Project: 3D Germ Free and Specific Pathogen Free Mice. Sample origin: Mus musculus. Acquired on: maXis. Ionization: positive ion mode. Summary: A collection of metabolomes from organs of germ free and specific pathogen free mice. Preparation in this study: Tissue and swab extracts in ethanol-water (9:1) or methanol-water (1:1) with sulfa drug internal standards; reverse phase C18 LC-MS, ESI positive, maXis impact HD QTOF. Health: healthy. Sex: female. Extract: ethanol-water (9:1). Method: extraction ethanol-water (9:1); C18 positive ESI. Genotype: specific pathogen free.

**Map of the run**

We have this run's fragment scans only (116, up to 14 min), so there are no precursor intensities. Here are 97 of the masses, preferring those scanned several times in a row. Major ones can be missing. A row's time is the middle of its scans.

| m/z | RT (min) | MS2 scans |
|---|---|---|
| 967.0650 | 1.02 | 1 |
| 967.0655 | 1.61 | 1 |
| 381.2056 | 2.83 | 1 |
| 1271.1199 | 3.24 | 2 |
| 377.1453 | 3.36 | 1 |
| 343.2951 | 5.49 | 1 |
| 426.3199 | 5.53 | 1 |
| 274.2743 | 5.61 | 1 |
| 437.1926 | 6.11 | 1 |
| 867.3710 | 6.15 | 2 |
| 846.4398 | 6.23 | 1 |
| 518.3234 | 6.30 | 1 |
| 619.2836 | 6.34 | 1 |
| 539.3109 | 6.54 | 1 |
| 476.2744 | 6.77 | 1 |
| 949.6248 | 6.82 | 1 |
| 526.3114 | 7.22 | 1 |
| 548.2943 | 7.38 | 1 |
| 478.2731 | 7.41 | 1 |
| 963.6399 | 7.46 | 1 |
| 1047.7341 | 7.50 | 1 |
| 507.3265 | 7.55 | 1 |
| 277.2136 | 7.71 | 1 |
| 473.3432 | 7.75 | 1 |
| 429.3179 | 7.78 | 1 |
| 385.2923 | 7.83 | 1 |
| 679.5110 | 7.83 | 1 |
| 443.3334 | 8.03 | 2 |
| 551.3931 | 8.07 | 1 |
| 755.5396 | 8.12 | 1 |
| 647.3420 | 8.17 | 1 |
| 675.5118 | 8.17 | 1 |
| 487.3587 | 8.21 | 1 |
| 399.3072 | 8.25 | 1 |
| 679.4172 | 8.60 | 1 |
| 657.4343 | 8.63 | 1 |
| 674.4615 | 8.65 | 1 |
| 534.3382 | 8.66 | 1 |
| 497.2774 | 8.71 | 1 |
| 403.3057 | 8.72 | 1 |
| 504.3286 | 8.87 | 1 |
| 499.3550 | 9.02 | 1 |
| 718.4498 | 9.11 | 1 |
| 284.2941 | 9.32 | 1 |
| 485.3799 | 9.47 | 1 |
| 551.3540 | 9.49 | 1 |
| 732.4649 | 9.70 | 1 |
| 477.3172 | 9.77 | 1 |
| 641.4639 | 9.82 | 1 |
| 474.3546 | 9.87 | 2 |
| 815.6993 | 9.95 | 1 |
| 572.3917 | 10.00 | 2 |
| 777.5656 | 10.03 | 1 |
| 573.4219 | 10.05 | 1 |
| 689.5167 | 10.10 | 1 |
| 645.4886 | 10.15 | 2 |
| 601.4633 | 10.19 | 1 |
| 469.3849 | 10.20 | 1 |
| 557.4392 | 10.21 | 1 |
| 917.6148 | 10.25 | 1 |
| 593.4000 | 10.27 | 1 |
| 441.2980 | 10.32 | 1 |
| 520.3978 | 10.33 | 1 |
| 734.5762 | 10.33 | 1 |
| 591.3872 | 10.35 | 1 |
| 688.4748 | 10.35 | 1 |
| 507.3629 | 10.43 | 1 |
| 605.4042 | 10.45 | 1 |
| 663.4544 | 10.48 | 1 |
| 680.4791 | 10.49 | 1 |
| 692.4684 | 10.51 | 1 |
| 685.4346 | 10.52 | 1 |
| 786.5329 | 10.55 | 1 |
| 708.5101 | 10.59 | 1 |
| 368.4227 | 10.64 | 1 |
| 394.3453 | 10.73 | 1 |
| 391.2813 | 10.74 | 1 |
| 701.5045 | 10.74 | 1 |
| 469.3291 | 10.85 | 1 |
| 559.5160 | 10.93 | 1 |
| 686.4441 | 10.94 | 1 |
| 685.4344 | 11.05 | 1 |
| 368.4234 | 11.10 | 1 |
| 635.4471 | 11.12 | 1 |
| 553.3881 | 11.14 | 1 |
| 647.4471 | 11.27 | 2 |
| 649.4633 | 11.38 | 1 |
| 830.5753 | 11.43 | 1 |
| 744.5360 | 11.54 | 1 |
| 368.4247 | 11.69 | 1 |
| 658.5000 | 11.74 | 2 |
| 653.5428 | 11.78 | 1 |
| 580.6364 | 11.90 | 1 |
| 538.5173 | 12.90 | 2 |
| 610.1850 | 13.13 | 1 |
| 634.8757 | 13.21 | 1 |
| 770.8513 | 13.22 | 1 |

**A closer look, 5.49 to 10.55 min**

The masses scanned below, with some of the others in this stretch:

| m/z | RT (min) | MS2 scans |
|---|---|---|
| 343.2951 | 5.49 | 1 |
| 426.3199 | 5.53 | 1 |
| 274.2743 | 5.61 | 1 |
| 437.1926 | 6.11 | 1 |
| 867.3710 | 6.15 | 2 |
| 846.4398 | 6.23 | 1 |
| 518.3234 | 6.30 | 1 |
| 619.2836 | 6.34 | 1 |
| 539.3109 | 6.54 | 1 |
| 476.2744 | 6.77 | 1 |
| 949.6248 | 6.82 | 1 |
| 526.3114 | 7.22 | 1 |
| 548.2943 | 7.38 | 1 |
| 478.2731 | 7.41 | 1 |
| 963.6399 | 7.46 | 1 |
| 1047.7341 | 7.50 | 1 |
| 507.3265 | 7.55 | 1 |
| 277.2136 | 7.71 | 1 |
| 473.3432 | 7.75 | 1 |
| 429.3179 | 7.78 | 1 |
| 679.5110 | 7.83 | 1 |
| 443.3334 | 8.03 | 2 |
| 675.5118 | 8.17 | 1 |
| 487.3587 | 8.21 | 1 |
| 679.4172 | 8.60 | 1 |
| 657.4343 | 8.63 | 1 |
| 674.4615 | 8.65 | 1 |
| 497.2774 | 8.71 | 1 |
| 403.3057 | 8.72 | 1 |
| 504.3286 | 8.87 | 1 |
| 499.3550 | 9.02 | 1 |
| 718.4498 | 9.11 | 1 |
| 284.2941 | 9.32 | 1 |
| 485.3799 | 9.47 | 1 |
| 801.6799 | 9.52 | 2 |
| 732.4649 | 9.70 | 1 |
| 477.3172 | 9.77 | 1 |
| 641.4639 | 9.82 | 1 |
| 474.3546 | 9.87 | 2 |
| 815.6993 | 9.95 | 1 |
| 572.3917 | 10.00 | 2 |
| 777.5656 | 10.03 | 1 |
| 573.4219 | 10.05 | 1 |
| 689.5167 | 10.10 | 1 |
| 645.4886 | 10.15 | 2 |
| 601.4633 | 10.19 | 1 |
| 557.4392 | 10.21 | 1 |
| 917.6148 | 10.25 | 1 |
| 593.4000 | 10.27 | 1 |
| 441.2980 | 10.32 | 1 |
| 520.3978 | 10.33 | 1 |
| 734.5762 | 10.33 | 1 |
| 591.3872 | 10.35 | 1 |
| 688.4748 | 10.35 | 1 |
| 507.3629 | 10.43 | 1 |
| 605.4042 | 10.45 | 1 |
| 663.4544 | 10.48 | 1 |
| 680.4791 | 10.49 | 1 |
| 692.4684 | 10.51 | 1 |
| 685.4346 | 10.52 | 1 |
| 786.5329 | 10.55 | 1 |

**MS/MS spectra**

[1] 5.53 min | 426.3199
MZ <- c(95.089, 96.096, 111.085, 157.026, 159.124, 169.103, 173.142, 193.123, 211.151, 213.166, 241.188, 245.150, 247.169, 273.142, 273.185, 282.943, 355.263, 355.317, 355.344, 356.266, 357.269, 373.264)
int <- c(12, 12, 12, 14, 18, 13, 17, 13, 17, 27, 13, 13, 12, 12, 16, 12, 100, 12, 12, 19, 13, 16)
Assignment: [M+NH4]+ of C24H40O5; probably cholic acid, CC(CCC(=O)O)C1CCC2C3C(O)CC4CC(O)CCC4(C)C3CC(O)C12C or a near isomer. Much of the strong signal is not assigned to this ion.

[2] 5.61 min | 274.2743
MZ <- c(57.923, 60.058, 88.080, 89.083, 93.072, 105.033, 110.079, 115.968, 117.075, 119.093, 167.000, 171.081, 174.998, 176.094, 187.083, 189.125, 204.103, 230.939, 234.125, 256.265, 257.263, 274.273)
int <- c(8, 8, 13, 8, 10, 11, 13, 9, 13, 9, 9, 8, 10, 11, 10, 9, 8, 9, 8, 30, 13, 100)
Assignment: Tentative composition C16H36NO2+.

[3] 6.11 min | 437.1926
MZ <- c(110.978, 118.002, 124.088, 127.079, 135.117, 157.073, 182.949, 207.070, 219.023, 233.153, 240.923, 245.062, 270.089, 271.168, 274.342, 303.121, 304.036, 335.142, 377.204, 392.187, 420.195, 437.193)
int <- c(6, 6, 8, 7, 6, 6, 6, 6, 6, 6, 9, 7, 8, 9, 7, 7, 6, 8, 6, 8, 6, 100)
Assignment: Tentative composition C24H30NaO6+.

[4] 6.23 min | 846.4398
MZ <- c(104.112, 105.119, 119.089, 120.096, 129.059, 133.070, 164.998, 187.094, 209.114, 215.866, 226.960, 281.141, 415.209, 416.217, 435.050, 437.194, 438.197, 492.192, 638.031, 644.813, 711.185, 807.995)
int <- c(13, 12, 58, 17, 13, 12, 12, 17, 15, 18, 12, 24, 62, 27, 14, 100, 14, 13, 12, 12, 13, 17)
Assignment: Tentative composition C48H64NO12+. This ion alone may not settle the call.

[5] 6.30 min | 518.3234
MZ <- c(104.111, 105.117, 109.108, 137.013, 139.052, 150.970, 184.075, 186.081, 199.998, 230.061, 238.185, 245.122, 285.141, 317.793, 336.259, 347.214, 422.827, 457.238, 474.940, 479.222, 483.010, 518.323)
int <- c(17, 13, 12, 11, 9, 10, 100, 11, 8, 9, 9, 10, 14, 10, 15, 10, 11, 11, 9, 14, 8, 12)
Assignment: Tentatively the lipid LPC 18:3 (C26H48NO7P, [M+H]+).

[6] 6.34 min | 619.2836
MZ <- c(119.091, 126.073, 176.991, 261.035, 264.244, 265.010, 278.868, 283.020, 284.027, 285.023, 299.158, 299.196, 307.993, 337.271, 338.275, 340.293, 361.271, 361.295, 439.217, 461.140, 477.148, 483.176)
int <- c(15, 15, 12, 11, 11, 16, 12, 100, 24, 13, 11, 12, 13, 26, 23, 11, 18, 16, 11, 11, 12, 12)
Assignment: Tentatively the lipid LPI 18:2 (C27H49O12P, [M+Na]+). This scan alone may not settle the call. Confidence 0.69.
Annotated peaks: 477.148 C18H31NaO11P+; 361.295 C20H41O5+; 361.271 C21H38NaO3+; 337.271 C19H38NaO3+; 176.991 C3H7NaO5P+

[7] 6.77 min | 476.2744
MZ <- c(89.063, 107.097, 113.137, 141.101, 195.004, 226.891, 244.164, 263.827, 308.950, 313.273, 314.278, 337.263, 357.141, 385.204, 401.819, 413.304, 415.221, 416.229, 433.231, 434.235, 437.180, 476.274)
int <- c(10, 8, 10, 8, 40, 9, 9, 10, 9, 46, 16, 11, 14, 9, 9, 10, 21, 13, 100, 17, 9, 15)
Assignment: Tentatively the lipid LPE 16:0 (C21H44NO7P, [M+Na]+). Confidence 0.60.
Annotated peaks: 476.274 C21H44NNaO7P+ (precursor); 433.231 C19H39NaO7P+ (loss of C2H5N); 415.221 C19H37NaO6P+ (loss of C2H7NO); 313.273 C19H37O3+

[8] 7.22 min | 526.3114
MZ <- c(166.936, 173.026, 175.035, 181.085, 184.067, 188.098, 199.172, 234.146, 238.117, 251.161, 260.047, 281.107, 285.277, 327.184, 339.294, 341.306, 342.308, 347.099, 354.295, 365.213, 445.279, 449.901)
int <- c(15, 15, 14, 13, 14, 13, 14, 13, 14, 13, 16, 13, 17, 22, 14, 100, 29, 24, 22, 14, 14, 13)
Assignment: The ion is C24H49NO9P+. This scan alone may not settle the call.

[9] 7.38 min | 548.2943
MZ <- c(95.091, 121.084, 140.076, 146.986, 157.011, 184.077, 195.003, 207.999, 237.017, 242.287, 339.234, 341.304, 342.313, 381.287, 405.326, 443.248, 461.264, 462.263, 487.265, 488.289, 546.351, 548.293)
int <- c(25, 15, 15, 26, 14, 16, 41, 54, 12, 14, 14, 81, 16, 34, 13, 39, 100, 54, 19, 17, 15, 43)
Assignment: Tentatively the lipid LPS 18:0 (C24H48NO9P, [M+Na]+). Confidence 0.52.
Annotated peaks: 548.293 C24H48NNaO9P+ (precursor); 462.263 C22H41NO7P+; 342.313 C22H41NNa+; 341.304 C21H41O3+; 207.999 C3H8NNaO6P+; 195.003 C3H9NaO6P+; 157.011 C4H6NaO5+

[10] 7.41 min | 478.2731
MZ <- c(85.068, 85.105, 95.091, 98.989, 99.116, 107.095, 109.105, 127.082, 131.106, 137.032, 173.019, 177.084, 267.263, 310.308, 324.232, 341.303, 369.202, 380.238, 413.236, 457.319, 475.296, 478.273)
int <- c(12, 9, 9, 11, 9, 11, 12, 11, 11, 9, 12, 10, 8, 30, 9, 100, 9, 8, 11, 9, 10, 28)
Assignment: Fragments with one fitting formula: 99.116 C7H15+.

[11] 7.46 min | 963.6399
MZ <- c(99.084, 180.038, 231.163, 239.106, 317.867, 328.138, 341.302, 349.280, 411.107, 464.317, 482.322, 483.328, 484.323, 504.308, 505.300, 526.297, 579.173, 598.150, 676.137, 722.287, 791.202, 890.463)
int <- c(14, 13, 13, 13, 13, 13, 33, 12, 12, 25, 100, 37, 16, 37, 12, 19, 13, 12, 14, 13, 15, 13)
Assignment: Tentative composition C46H97N2O14P2+. This scan alone may not settle the call. Confidence 0.71.
Annotated peaks: 464.317 C30H42NO3+

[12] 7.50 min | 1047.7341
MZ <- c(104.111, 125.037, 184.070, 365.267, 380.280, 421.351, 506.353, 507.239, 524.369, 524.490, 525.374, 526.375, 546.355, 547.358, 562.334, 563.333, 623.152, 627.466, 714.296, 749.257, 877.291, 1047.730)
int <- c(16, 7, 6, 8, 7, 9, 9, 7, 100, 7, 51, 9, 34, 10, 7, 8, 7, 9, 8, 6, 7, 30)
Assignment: The ion is C52H109N2O14P2+. This scan alone may not settle the call. Much of the strong signal is not assigned to this ion.

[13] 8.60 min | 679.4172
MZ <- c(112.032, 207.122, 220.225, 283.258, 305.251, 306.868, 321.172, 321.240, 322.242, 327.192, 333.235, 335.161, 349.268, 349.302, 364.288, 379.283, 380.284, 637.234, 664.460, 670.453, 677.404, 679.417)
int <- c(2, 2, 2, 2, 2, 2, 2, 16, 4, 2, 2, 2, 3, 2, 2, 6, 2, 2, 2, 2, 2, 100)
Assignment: [M+Na]+ of C39H60O8; best candidate, uncertain: CC(C)(C)c1cc(CCC(=O)OCC(CO)(CO)COC(=O)CCc2cc(C(C)(C)C)c(O)c(C(C)(C)C)c2)cc(C(C)(C)C)c1O. Confidence 0.59. Likely class: Benzene and substituted derivatives. This ion alone may not settle the call.
Annotated peaks: 679.417 C39H60NaO8+ (precursor); 335.161 C20H24NaO3+; 327.192 C19H28NaO3+; 321.240 C18H34NaO3+; 321.172 C18H25O5+; 207.122 C9H19O5+

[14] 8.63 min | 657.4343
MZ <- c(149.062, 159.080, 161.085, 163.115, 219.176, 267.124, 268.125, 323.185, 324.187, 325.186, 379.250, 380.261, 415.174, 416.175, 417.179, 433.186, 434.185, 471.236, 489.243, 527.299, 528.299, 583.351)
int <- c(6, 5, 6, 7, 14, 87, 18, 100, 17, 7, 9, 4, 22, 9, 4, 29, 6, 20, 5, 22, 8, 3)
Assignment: Elutes with scan 13, and the two masses fit one molecule, C39H60O8, as [M+Na]+ there and [M+H]+ here. [M+H]+ of C39H60O8; best candidate, uncertain: CC(C)(C)c1cc(CCC(=O)OCC(CO)(CO)COC(=O)CCc2cc(C(C)(C)C)c(O)c(C(C)(C)C)c2)cc(C(C)(C)C)c1O. Confidence 0.63. Likely class: Benzene and substituted derivatives.
Annotated peaks: 527.299 C31H43O7+; 471.236 C27H35O7+; 433.186 C23H29O8+; 415.174 C23H27O7+; 379.250 C22H35O5+; 325.186 C14H29O8+; 323.185 C18H27O5+; 267.124 C14H19O5+; 219.176 C15H23O+; 159.080 C11H11O+
Chance of each structure for C39H60O8 [M+H]+: CC(C)(C)c1cc(CCC(=O)OCC(CO)(CO)COC(=O)CCc2cc(C(C)(C)C)c(O)c(C(C)(C)C)c2)cc(C(C)(C)C)c1O, p=0.63; CC(C)(C)c1cc(CCC(=O)OCC(C)(COC(=O)CCc2cc(C(C)(C)C)c(O)c(C(C)(C)C)c2)C(O)O)cc(C(C)(C)C)c1O, p=0.07; other, p=0.30

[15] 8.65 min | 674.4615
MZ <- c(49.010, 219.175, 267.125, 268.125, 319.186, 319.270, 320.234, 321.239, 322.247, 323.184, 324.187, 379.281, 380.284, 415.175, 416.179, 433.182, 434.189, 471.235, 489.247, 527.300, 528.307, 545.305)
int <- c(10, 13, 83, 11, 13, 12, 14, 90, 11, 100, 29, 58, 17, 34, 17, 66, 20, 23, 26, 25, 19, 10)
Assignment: Appears at about the same time as scan 13, and together they fit one molecule, C39H60O8, as [M+Na]+ there and [M+NH4]+ here. That would make the ion C39H64NO8+.

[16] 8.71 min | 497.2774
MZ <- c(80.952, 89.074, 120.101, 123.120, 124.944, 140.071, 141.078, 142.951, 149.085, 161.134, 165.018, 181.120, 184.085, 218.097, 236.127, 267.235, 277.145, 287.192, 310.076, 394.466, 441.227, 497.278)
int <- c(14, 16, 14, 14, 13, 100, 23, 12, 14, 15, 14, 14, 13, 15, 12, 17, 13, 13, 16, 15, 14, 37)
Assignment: Tentative composition C28H43NaO4P+. This ion alone may not settle the call. Much of the strong signal is not assigned to this ion.

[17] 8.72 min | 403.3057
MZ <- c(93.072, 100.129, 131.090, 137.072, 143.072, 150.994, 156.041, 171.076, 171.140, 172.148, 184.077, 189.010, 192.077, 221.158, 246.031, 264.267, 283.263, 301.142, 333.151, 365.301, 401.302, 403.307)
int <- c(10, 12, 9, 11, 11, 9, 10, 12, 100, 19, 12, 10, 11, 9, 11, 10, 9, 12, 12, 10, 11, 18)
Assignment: Tentative composition C22H43O6+. This scan alone may not settle the call. Much of the strong signal is not assigned to this ion.

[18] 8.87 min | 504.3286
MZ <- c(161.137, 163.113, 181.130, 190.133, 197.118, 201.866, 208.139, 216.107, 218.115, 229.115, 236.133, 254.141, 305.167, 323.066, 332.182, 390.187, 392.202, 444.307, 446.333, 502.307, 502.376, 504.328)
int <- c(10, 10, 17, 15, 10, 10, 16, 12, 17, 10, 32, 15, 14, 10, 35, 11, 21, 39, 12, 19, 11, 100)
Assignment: The ion is C27H47NNaO6+. This scan alone may not settle the call.

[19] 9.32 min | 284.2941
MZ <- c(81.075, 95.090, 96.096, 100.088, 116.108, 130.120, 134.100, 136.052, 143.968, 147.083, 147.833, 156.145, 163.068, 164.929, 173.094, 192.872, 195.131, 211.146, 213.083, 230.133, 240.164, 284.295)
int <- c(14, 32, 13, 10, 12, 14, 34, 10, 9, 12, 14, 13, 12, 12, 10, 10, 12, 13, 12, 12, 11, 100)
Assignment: Tentative composition C18H38NO+. Much of the strong signal is not assigned to this ion.

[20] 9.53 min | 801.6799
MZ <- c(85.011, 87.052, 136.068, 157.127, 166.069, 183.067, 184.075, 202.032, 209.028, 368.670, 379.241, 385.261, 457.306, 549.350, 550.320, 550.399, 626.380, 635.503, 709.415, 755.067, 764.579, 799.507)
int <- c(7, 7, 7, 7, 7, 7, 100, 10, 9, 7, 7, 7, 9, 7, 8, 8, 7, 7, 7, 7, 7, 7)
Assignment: Tentatively the lipid SM 41:1;O2 (C46H93N2O6P, [M+H]+). Confidence 0.58.
Annotated peaks: 385.261 C20H38N2O3P+; 184.075 C12H10NO+

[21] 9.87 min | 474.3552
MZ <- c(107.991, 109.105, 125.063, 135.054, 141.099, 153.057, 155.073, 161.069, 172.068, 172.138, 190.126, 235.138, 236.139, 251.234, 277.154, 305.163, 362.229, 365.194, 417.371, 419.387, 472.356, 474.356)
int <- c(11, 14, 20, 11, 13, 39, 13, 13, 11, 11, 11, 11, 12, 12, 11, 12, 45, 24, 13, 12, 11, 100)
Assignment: Tentative composition C29H48NO4+. This scan alone may not settle the call.

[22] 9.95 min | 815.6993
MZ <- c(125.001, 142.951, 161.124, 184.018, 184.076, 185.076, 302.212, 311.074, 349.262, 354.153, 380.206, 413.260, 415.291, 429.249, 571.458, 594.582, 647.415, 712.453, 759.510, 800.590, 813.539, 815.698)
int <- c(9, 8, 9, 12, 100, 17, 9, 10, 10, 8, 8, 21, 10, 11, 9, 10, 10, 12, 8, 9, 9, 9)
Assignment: Ion C47H96N2O6P+, likely [M+H]+ of C47H95N2O6P; structure open. Confidence 0.80. Likely class: Sphingolipids.
Annotated peaks: 815.698 C47H96N2O6P+ (precursor); 594.582 C38H76NO3+; 571.458 C32H64N2O4P+; 415.291 C18H44N2O6P+; 302.212 C19H28NO2+; 184.076 C12H10NO+; 125.001 C2H6O4P+

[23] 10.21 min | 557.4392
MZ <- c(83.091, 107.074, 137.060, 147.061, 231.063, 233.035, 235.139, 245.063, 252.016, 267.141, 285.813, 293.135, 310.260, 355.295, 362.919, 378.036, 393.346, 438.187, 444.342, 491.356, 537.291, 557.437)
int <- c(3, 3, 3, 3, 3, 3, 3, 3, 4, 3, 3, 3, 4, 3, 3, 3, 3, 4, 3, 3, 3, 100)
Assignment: Tentative composition C30H62NaO7+. This ion alone may not settle the call.

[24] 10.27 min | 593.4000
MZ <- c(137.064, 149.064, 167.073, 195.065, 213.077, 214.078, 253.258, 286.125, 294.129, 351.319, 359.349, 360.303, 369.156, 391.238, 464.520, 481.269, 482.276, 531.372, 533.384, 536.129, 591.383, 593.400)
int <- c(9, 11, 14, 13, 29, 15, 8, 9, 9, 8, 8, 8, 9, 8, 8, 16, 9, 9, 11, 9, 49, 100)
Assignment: Tentative composition C32H58NaO8+. This scan alone may not settle the call.

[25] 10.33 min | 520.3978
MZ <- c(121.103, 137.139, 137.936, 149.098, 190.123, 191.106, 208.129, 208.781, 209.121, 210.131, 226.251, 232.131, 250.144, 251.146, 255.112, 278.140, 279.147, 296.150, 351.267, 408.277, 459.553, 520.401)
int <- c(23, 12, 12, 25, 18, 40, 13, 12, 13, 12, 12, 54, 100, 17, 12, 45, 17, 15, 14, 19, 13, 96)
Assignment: Tentative composition C31H54NO5+. This scan alone may not settle the call. Confidence 0.65.
Annotated peaks: 520.401 C31H54NO5+ (precursor); 296.150 C15H22NO5+; 279.147 C15H21NO4+•; 278.140 C15H20NO4+; 255.112 C12H17NO5+•; 250.144 C14H20NO3+; 209.121 C15H15N+•; 191.106 C12H15O2+; 190.123 C12H16NO+

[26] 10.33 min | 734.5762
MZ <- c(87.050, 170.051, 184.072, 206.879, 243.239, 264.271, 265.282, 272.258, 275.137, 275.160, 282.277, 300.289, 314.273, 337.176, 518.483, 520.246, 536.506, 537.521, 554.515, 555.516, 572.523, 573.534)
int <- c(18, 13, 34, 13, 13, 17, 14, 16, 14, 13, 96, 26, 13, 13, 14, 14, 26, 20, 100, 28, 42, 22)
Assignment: Precursor loses C6H10O5 to 572.523, C6H12O6 to 554.515.

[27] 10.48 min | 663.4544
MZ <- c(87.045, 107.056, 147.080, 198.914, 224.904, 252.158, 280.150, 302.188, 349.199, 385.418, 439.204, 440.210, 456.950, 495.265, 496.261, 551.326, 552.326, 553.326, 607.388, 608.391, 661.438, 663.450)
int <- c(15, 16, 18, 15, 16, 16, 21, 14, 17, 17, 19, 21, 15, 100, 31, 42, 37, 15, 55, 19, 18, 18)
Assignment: [M+H]+ of C42H63O4P; a weak lead is Tris(2,4-di-tert-butylphenyl)phosphate, CC(C)(C)c1ccc(OP(=O)(Oc2ccc(C(C)(C)C)cc2C(C)(C)C)Oc2ccc(C(C)(C)C)cc2C(C)(C)C)c(C(C)(C)C)c1 or something close to it.

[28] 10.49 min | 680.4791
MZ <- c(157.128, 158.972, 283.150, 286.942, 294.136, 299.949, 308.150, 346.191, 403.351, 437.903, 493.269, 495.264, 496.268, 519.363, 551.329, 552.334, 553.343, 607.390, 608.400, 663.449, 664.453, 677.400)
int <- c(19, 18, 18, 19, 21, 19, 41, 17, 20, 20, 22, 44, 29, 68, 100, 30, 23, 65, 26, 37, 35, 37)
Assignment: Appears at about the same time as scan 27, and together they fit one molecule, C42H63O4P, as [M+H]+ there and [M+NH4]+ here. So this ion is probably C42H67NO4P+.

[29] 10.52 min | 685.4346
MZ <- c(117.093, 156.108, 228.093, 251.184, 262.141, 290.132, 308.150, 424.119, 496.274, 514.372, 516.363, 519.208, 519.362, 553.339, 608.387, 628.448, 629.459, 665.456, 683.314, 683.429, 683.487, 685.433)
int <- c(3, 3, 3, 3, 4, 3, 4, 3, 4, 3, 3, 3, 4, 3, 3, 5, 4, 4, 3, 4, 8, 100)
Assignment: Comes out with scan 27, and together they fit one molecule, C42H63O4P, as [M+H]+ there and [M+Na]+ here. That would make the ion C42H63NaO4P+.

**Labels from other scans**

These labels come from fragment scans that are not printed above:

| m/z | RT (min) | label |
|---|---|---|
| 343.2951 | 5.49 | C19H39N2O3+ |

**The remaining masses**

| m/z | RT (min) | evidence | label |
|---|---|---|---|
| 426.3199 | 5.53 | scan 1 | likely cholic acid or an isomer, C24H40O5 [M+NH4]+ (the spectrum may be mixed) |
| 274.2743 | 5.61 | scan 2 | tentatively C16H36NO2+ |
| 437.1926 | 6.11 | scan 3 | tentatively C24H30NaO6+ |
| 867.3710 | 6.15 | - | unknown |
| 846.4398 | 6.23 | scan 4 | tentatively C48H64NO12+ |
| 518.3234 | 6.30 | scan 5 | tentatively LPC 18:3, C26H48NO7P [M+H]+ |
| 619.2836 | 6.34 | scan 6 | tentatively LPI 18:2, C27H49O12P [M+Na]+ |
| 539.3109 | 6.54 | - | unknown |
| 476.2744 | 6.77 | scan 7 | tentatively LPE 16:0, C21H44NO7P [M+Na]+ |
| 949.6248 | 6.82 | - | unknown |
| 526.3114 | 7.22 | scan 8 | probably C24H49NO9P+ |
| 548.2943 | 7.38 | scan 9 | tentatively LPS 18:0, C24H48NO9P [M+Na]+ |
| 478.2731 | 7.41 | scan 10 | unknown |
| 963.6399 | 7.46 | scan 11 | tentatively C46H97N2O14P2+ |
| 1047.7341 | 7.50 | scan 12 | probably C52H109N2O14P2+ (the spectrum may be mixed) |
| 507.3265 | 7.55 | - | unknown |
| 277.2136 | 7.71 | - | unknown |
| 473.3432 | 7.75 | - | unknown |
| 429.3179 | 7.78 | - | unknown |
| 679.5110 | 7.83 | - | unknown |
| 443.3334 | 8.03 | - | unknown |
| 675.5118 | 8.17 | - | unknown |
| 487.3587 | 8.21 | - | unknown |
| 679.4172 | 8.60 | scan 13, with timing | probably [M+Na]+ of the molecule that gives 657.4343 (C39H60O8), usually a lab contaminant |
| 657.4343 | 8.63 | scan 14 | tentatively CC(C)(C)c1cc(CCC(=O)OCC(CO)(CO)COC(=O)CCc2cc(C(C)(C)C)c(O)c(C(C)(C)C)c2)cc(C(C)(C)C)c1O, C39H60O8 [M+H]+, usually a lab contaminant |
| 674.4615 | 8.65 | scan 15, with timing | probably [M+NH4]+ of the molecule that gives 657.4343 (C39H60O8), usually a lab contaminant |
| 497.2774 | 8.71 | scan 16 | tentatively C28H43NaO4P+ (the spectrum may be mixed) |
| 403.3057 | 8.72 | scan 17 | tentatively C22H43O6+ (the spectrum may be mixed) |
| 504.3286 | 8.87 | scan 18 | probably C27H47NNaO6+ |
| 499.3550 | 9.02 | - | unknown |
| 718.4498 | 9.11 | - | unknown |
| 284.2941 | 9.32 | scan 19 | tentatively C18H38NO+ (the spectrum may be mixed) |
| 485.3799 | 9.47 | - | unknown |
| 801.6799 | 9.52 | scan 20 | tentatively SM 41:1;O2, C46H93N2O6P [M+H]+ |
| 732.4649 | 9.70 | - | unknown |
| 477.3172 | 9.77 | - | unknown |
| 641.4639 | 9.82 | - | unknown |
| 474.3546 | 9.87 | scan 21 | tentatively C29H48NO4+ |
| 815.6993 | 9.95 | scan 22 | probably C47H95N2O6P [M+H]+ |
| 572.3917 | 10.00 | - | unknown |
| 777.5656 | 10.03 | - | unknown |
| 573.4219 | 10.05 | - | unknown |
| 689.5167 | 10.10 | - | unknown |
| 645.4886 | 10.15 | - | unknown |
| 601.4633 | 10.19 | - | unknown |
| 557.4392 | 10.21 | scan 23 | tentatively C30H62NaO7+ |
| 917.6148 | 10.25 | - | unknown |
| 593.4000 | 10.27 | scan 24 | tentatively C32H58NaO8+ |
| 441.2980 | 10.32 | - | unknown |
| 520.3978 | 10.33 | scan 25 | tentatively C31H54NO5+ |
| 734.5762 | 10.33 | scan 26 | unknown |
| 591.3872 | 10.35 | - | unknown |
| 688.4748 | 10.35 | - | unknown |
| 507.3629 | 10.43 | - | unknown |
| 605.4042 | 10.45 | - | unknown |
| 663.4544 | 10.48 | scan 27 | tentatively Tris(2,4-di-tert-butylphenyl)phosphate or an isomer, C42H63O4P [M+H]+, usually a lab contaminant |
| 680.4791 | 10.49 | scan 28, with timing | probably [M+NH4]+ of the molecule that gives 663.4544 (tentatively Tris(2,4-di-tert-butylphenyl)phosphate or an isomer), usually a lab contaminant |
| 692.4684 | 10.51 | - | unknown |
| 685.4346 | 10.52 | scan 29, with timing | probably [M+Na]+ of the molecule that gives 663.4544 (tentatively Tris(2,4-di-tert-butylphenyl)phosphate or an isomer), usually a lab contaminant |
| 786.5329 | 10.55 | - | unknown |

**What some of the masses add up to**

- At 8.63 min, 3 masses probably come from one molecule, tentatively CC(C)(C)c1cc(CCC(=O)OCC(CO)(CO)COC(=O)CCc2cc(C(C)(C)C)c(O)c(C(C)(C)C)c2)cc(C(C)(C)C)c1O (C39H60O8), usually a lab contaminant: 657.4343 [M+H]+, 679.4172 [M+Na]+ and 674.4615 [M+NH4]+.
- At 10.48 min, 3 masses probably come from one molecule, tentatively Tris(2,4-di-tert-butylphenyl)phosphate or an isomer (C42H63O4P), usually a lab contaminant: 663.4544 [M+H]+, 685.4346 [M+Na]+ and 680.4791 [M+NH4]+.